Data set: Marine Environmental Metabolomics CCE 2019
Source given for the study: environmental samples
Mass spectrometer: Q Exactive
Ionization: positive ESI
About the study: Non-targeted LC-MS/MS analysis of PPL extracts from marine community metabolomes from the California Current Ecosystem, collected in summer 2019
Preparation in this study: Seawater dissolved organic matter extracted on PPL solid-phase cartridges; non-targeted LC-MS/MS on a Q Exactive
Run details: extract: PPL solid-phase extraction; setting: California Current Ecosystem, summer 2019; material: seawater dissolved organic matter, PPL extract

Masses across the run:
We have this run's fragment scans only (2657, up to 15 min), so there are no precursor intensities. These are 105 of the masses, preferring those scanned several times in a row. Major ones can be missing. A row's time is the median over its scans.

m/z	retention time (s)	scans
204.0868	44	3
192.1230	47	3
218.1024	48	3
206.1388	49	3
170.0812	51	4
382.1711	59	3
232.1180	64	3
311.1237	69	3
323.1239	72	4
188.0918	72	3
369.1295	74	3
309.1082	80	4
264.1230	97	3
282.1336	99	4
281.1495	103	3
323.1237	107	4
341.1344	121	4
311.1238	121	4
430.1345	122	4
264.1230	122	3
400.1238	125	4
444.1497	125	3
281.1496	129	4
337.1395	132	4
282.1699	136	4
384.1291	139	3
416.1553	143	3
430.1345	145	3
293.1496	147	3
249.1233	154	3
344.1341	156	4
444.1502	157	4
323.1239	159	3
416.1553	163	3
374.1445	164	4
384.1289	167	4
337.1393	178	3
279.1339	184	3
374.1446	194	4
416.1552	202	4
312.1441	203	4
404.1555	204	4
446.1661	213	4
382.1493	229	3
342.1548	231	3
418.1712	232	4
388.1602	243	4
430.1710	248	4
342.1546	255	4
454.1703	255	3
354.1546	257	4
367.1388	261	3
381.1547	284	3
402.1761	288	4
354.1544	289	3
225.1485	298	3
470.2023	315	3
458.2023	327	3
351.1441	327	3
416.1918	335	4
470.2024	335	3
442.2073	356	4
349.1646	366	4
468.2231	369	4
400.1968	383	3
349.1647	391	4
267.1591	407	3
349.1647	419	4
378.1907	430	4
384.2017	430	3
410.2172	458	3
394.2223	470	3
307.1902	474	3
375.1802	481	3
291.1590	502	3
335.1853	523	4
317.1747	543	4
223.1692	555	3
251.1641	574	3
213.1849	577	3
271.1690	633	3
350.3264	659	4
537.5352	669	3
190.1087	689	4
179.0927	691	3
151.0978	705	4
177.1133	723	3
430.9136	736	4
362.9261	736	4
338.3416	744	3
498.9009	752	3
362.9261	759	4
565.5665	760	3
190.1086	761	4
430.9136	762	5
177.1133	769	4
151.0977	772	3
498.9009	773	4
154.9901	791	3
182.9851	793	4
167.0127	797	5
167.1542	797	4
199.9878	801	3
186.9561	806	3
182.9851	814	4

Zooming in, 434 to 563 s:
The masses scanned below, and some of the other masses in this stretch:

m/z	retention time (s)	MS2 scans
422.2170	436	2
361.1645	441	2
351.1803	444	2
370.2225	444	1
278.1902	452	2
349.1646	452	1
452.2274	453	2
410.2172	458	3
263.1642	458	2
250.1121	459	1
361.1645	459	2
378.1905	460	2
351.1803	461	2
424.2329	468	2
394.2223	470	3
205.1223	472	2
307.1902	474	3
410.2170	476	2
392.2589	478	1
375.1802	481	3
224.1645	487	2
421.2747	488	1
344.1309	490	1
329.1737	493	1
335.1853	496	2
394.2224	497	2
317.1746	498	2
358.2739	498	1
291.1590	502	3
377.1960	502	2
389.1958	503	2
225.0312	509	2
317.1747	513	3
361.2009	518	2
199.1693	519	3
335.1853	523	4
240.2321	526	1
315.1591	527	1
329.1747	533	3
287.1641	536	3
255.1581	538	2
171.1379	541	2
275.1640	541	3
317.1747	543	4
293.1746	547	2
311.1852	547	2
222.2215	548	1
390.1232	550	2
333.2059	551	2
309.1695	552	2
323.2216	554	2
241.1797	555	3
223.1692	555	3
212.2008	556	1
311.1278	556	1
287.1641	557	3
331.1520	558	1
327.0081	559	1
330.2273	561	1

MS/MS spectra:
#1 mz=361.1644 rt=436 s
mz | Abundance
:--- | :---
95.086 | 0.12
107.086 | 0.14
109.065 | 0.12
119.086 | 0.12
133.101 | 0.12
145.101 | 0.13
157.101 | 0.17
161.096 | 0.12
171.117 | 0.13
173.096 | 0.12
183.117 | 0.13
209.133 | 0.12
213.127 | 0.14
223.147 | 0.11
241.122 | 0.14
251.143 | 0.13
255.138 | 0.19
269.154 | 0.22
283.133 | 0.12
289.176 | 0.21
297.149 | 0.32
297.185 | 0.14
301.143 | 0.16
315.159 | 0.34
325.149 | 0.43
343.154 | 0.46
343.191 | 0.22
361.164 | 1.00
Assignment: Composition C20H25O6+; not identified further. Estimated probability 1.00.
Peak formulas, by exact mass:
  m/z 95.086 C7H11+
  m/z 107.086 C8H11+
  m/z 109.065 C7H9O+
  m/z 119.086 C9H11+
  m/z 157.101 C12H13+
  m/z 161.096 C11H13O+
  m/z 171.117 C13H15+
  m/z 173.096 C12H13O+
  m/z 183.117 C14H15+
  m/z 209.133 C16H17+
  m/z 251.143 C18H19O+
  m/z 269.154 C18H21O2+ (loss of C2H4O4)
  m/z 283.133 C18H19O3+ (loss of C2H6O3)
  m/z 297.149 C19H21O3+ (loss of CH2O2 + H2O)
  m/z 301.143 C18H21O4+ (loss of C2H4O2)
  m/z 315.159 C19H23O4+ (loss of CH2O2)
  m/z 343.154 C20H23O5+ (loss of H2O)
  m/z 361.164 C20H25O6+ (precursor)

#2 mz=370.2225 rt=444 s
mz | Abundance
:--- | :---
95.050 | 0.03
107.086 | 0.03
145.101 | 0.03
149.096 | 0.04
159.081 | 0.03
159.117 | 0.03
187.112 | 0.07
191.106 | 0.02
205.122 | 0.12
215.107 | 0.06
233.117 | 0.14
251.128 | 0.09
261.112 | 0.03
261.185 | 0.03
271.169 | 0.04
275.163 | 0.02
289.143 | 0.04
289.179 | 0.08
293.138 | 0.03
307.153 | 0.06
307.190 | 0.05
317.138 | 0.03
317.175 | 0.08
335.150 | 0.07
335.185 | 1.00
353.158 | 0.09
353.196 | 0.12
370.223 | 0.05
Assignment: C19H32NO6+; most likely C19H28O6 as [M+NH4]+. No structure assigned. Estimated probability 0.98.
Peak formulas, by exact mass:
  m/z 187.112 C13H15O+
  m/z 205.122 C13H17O2+
  m/z 251.128 C14H19O4+
  m/z 307.190 C18H27O4+ (loss of CH5NO2)
  m/z 317.175 C19H25O4+ (loss of 2 H2O + NH3)
  m/z 335.185 C19H27O5+ (loss of H2O + NH3)
  m/z 353.196 C19H29O6+ (loss of NH3)
  m/z 370.223 C19H32NO6+ (precursor)

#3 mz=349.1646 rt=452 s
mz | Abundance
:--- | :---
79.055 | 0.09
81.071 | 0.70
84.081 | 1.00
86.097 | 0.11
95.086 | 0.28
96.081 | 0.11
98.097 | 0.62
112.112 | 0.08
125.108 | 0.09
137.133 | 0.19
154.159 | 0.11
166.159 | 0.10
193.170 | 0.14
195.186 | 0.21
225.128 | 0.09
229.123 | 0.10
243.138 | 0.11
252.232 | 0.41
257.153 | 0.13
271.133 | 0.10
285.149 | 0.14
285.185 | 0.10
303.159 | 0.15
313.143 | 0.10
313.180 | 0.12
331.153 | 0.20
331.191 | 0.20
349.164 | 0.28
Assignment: Precursor loses 2 H2O to 313.143, CH2O2 to 303.159, CH2O2 + H2O to 285.149. Low-mass fragments fit 166.159 C11H20N+, 154.159 C10H20N+, 137.133 C10H17+, 125.108 C7H13N2+, 112.112 C7H14N+, 98.097 C6H12N+, 96.081 C6H10N+, 95.086 C7H11+, 86.097 C5H12N+, 84.081 C5H10N+, 81.071 C6H9+, 79.055 C6H7+.

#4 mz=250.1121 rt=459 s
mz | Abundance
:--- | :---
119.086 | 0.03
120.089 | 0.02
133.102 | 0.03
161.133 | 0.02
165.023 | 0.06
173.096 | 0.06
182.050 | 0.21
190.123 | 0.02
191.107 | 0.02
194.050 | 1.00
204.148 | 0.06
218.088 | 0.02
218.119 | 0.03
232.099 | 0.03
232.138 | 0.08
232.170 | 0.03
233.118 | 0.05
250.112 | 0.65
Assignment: Ion formula probably C11H16N5S+. Estimated probability 0.58.
Possible structures for C11H15N5S [M+H]+ (probability):
  N-(3-methylbut-2-enyl)-2-methylsulfanyl-7H-purin-6-amine, CSc1nc(NCC=C(C)C)c2[nH]cnc2n1 (0.31)
  none of these (0.69)
Peak formulas, by exact mass:
  m/z 165.023 C6H5N4S+ (loss of C5H11N)
  m/z 182.050 C6H8N5S+ (loss of C5H8)
  m/z 194.050 C7H8N5S+ (loss of C4H8)
  m/z 250.112 C11H16N5S+ (precursor)

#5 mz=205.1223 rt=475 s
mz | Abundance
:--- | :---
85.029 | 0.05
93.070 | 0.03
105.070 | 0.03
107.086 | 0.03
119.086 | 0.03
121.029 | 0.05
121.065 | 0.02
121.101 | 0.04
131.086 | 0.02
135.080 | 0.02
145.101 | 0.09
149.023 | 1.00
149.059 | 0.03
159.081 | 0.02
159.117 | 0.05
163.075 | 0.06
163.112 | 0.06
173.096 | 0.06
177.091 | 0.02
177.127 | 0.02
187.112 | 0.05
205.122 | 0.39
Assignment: Composition C13H17O2+; not identified further. Some main peaks are unassigned, so the spectrum may be mixed.

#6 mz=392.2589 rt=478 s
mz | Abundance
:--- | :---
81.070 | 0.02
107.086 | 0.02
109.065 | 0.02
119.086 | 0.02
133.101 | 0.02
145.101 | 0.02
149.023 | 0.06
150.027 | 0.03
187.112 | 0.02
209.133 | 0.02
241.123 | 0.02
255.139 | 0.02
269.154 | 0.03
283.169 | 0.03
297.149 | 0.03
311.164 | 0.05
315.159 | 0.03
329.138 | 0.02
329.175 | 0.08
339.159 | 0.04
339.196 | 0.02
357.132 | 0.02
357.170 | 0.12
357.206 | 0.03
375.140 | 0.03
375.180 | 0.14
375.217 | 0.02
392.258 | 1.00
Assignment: Low-mass fragments fit 119.086 C9H11+, 109.065 C7H9O+, 107.086 C8H11+, 81.070 C6H9+.

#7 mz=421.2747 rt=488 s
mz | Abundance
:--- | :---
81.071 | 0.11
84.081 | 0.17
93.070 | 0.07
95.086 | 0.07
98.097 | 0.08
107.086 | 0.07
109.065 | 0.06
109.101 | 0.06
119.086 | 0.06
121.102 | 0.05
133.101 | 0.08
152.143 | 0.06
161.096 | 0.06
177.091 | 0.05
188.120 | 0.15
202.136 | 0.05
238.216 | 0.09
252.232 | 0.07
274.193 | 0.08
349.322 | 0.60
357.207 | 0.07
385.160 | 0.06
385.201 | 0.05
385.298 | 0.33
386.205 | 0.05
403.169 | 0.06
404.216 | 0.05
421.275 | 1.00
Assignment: Low-mass fragments fit 152.143 C10H18N+, 121.102 C9H13+, 119.086 C9H11+, 109.101 C8H13+, 109.065 C7H9O+, 107.086 C8H11+, 98.097 C6H12N+, 95.086 C7H11+, 93.070 C7H9+, 84.081 C5H10N+, 81.071 C6H9+.

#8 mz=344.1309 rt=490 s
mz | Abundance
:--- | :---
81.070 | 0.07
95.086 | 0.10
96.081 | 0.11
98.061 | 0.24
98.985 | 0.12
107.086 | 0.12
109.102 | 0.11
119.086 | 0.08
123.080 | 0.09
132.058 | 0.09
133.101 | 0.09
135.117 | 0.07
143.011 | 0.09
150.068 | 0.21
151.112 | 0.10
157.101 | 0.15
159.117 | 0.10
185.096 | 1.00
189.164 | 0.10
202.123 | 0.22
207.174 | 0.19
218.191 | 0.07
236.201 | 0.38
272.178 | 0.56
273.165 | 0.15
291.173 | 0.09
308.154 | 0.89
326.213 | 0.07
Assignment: Precursor loses HCl to 308.154. Low-mass fragments fit 157.101 C12H13+, 151.112 C10H15O+, 135.117 C10H15+, 123.080 C8H11O+, 119.086 C9H11+, 109.102 C8H13+, 107.086 C8H11+, 98.061 C5H8NO+, 96.081 C6H10N+, 95.086 C7H11+, 81.070 C6H9+.

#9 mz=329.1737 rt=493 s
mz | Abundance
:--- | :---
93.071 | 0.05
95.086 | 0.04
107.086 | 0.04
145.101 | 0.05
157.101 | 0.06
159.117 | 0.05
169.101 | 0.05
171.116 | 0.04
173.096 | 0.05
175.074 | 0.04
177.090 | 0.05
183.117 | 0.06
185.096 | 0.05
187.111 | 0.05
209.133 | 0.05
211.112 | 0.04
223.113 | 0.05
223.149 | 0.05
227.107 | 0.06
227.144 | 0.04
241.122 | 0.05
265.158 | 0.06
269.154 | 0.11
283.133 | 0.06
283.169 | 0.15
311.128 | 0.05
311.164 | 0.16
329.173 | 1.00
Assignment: Precursor loses H2O to 311.164, CH2O2 to 283.169, C2H4O2 to 269.154, CH2O2 + H2O to 265.158. Low-mass fragments fit 169.101 C13H13+, 159.117 C12H15+, 107.086 C8H11+, 95.086 C7H11+, 93.071 C7H9+.

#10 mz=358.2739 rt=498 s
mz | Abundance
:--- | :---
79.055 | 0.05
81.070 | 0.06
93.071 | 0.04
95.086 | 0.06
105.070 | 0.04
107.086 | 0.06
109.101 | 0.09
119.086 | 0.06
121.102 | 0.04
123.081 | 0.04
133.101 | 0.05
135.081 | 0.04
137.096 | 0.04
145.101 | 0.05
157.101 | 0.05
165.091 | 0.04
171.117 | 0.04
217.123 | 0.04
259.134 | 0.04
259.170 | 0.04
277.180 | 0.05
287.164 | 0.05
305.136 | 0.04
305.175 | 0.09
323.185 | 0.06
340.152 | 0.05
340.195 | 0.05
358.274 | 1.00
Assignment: Ion formula probably C23H36NO2+. This scan alone may not settle the call. Estimated probability 0.82.
Peak formulas, by exact mass:
  m/z 79.055 C6H7+
  m/z 81.070 C6H9+
  m/z 93.071 C7H9+
  m/z 95.086 C7H11+
  m/z 105.070 C8H9+
  m/z 107.086 C8H11+
  m/z 109.101 C8H13+
  m/z 119.086 C9H11+
  m/z 121.102 C9H13+
  m/z 123.081 C8H11O+
  m/z 135.081 C9H11O+
  m/z 137.096 C9H13O+
  m/z 157.101 C12H13+
  m/z 165.091 C10H13O2+
  m/z 171.117 C13H15+
  m/z 217.123 C14H17O2+
  m/z 259.170 C17H23O2+ (loss of C6H13N)
  m/z 358.274 C23H36NO2+ (precursor)

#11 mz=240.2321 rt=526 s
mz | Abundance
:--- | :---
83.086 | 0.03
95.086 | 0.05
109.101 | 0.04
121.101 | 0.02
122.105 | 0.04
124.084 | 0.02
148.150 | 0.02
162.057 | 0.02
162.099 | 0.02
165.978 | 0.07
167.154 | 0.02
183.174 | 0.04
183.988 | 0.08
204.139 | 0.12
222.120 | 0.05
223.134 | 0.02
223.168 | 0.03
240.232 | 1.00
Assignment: Ion formula probably C15H30NO+. This scan alone may not settle the call.

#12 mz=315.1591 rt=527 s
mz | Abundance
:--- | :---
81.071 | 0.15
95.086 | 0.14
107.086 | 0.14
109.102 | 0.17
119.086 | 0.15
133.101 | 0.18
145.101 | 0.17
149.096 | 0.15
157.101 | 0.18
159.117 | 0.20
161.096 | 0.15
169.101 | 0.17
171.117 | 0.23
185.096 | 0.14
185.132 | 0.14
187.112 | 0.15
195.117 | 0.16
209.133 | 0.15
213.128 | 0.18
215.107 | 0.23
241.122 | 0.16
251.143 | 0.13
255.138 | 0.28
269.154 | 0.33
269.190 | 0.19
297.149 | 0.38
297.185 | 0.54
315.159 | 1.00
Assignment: Composition C19H23O4+; not identified further. Estimated probability 1.00.
Peak formulas, by exact mass:
  m/z 81.071 C6H9+
  m/z 95.086 C7H11+
  m/z 107.086 C8H11+
  m/z 109.102 C8H13+
  m/z 119.086 C9H11+
  m/z 149.096 C10H13O+
  m/z 157.101 C12H13+
  m/z 159.117 C12H15+
  m/z 161.096 C11H13O+
  m/z 169.101 C13H13+
  m/z 171.117 C13H15+
  m/z 185.132 C14H17+
  m/z 187.112 C13H15O+
  m/z 195.117 C15H15+
  m/z 209.133 C16H17+
  m/z 213.128 C15H17O+
  m/z 215.107 C14H15O2+
  m/z 241.122 C16H17O2+ (loss of C3H6O2)
  m/z 251.143 C18H19O+ (loss of CH2O2 + H2O)
  m/z 255.138 C17H19O2+ (loss of C2H4O2)
  m/z 269.154 C18H21O2+ (loss of CH2O2)
  m/z 297.149 C19H21O3+ (loss of H2O)
  m/z 315.159 C19H23O4+ (precursor)

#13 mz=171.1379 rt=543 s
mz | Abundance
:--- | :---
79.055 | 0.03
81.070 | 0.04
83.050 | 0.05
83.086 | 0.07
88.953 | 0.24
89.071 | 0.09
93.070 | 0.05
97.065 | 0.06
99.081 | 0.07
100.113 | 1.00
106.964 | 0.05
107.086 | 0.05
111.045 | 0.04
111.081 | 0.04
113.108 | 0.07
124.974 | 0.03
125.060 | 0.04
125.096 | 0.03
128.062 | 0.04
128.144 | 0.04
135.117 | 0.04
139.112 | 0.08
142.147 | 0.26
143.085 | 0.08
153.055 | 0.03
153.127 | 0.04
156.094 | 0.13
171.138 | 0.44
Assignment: C10H19O2+; most likely C10H18O2 as [M+H]+. No structure assigned. Some main peaks are unassigned, so the spectrum may be mixed.

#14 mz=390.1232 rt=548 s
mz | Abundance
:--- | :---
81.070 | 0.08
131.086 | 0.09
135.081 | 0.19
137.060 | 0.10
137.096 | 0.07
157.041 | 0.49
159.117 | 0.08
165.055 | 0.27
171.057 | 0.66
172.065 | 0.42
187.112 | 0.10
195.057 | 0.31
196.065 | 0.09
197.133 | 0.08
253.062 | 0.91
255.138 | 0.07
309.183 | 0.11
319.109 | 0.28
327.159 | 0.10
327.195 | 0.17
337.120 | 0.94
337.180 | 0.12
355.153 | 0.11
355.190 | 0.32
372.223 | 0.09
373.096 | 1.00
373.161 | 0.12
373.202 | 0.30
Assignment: Low-mass fragments fit 159.117 C12H15+, 137.096 C9H13O+, 135.081 C9H11O+, 131.086 C10H11+, 81.070 C6H9+.

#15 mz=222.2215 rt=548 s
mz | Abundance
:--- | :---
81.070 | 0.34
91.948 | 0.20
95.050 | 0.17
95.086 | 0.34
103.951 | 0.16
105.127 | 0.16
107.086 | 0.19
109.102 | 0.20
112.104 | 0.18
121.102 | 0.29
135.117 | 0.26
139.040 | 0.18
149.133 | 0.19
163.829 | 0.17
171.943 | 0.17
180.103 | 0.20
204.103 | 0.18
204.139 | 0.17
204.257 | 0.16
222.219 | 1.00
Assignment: Composition C15H28N+; not identified further.

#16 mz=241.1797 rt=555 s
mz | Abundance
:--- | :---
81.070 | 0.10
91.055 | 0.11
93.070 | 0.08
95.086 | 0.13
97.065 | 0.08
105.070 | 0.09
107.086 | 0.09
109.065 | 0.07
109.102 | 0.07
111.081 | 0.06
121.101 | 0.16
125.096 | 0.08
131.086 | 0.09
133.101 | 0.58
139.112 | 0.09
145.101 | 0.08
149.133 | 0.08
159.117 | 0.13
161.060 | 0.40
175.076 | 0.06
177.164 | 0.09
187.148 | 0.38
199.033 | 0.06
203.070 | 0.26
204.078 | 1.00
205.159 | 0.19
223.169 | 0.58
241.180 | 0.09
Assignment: Composition C14H25O3+; not identified further.

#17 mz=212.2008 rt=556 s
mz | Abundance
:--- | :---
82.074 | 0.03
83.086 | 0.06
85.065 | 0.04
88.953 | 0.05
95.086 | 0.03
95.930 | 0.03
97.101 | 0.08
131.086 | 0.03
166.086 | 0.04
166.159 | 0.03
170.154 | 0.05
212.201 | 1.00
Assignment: [M+H]+ of C13H25NO; best candidate, uncertain: N-Ethyl-4-menthane-3-carboxamide, CCNC(=O)C1CC(C)CCC1C(C)C. Estimated probability 0.61.
Possible structures for C13H25NO [M+H]+ (probability):
  N-Ethyl-4-menthane-3-carboxamide, CCNC(=O)C1CC(C)CCC1C(C)C (0.61)
  N-ethyl-1-propan-2-ylcycloheptane-1-carboxamide, CCNC(=O)C1(C(C)C)CCCCCC1 (0.03)
  none of these (0.36)
Peak formulas, by exact mass:
  m/z 83.086 C6H11+
  m/z 85.065 C5H9O+
  m/z 95.086 C7H11+
  m/z 97.101 C7H13+
  m/z 166.159 C11H20N+ (loss of C2H6O)
  m/z 170.154 C10H20NO+ (loss of C3H6)
  m/z 212.201 C13H26NO+ (precursor)

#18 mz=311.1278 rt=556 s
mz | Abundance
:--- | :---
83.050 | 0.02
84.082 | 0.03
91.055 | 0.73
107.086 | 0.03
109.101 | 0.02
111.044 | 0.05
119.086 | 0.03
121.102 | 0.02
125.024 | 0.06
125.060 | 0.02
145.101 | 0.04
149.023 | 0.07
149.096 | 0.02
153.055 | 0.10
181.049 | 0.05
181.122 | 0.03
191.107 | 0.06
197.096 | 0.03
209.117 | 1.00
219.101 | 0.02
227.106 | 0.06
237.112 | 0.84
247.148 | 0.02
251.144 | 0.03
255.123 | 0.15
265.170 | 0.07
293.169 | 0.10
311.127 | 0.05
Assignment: Ion formula probably C19H19O4+.

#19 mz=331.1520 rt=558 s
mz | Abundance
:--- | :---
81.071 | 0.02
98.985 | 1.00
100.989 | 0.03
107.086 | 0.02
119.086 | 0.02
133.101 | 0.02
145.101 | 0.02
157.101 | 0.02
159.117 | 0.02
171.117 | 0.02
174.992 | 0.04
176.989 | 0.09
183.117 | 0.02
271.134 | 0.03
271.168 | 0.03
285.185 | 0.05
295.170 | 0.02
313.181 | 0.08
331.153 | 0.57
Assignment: Tentative formulas, best first: C12H28O8P+ 0.51. The first would be C12H27O8P as [M+H]+.

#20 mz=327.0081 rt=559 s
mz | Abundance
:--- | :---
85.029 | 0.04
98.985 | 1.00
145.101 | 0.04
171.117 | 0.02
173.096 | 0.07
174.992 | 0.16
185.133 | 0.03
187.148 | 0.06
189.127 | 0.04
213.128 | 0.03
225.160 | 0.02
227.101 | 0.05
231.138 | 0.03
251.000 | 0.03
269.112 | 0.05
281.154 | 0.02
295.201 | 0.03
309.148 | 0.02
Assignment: Composition C9H19Cl3O4P+; not identified further. This scan alone may not settle the call.

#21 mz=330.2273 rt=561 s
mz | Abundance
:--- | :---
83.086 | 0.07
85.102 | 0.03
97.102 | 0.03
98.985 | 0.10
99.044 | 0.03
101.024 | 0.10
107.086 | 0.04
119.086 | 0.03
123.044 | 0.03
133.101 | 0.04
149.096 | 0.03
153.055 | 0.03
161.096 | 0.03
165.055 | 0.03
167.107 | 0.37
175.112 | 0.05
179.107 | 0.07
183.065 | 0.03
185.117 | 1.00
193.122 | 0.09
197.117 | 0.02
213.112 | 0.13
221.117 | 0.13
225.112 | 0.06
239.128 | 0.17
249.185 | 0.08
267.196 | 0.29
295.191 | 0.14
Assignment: Ion formula probably C17H32NO5+. Estimated probability 0.89.
Peak formulas, by exact mass:
  m/z 83.086 C6H11+
  m/z 101.024 C4H5O3+
  m/z 107.086 C8H11+
  m/z 167.107 C10H15O2+
  m/z 175.112 C12H15O+
  m/z 179.107 C11H15O2+
  m/z 185.117 C10H17O3+
  m/z 213.112 C11H17O4+
  m/z 249.185 C16H25O2+
  m/z 267.196 C16H27O3+ (loss of CH5NO2)
  m/z 295.191 C17H27O4+ (loss of H2O + NH3)

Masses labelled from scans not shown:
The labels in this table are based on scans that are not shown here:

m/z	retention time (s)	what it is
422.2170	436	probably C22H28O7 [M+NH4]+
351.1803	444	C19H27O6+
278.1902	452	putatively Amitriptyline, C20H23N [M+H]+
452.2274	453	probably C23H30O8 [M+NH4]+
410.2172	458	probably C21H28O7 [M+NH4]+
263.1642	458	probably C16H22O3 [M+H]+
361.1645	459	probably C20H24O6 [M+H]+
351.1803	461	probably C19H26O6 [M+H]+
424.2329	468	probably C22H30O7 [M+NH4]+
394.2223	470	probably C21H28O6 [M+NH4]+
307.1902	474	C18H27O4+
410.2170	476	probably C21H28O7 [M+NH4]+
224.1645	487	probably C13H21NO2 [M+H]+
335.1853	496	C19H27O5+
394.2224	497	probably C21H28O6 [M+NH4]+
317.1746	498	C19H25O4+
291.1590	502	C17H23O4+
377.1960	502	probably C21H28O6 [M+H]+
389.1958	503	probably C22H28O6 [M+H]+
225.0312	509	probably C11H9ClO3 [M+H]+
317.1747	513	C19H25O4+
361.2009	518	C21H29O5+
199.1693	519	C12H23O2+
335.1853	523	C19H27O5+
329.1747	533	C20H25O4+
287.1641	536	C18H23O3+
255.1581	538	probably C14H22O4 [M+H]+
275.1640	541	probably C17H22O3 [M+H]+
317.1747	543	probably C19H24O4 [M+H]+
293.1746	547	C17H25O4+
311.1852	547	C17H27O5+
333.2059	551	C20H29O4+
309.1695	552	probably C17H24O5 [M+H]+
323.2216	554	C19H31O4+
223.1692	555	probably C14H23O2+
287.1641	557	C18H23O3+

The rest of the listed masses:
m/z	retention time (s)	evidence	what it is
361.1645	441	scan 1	C20H25O6+
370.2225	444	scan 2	probably C19H28O6 [M+NH4]+
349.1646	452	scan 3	unlabelled
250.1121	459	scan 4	tentatively C11H16N5S+
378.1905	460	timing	probably [M+NH4]+ of the molecule that gives 361.1645 (C20H24O6)
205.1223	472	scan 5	probably C13H17O2+ (the spectrum may be mixed)
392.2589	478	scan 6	unlabelled
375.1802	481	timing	probably [M+H-H2O]+ of the molecule that gives 410.2170 (C21H28O7)
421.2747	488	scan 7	unlabelled
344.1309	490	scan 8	unlabelled
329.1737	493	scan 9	unlabelled
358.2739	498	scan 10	tentatively C23H36NO2+
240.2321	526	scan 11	tentatively C15H30NO+
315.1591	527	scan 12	C19H23O4+
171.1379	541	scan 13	probably C10H18O2 [M+H]+ (the spectrum may be mixed)
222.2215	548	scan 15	probably C15H28N+
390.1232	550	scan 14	unlabelled
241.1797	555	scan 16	probably C14H25O3+
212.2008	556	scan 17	tentatively N-Ethyl-4-menthane-3-carboxamide, C13H25NO [M+H]+
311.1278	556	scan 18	tentatively C19H19O4+
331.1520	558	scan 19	unlabelled
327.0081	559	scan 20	probably C9H19Cl3O4P+
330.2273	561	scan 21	tentatively C17H32NO5+

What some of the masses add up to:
- At 459 s, 2 masses probably come from one molecule, C20H24O6: 361.1645 [M+H]+ and 378.1905 [M+NH4]+.
- At 476 s, 2 masses probably come from one molecule, C21H28O7: 410.2170 [M+NH4]+ and 375.1802 [M+H-H2O]+.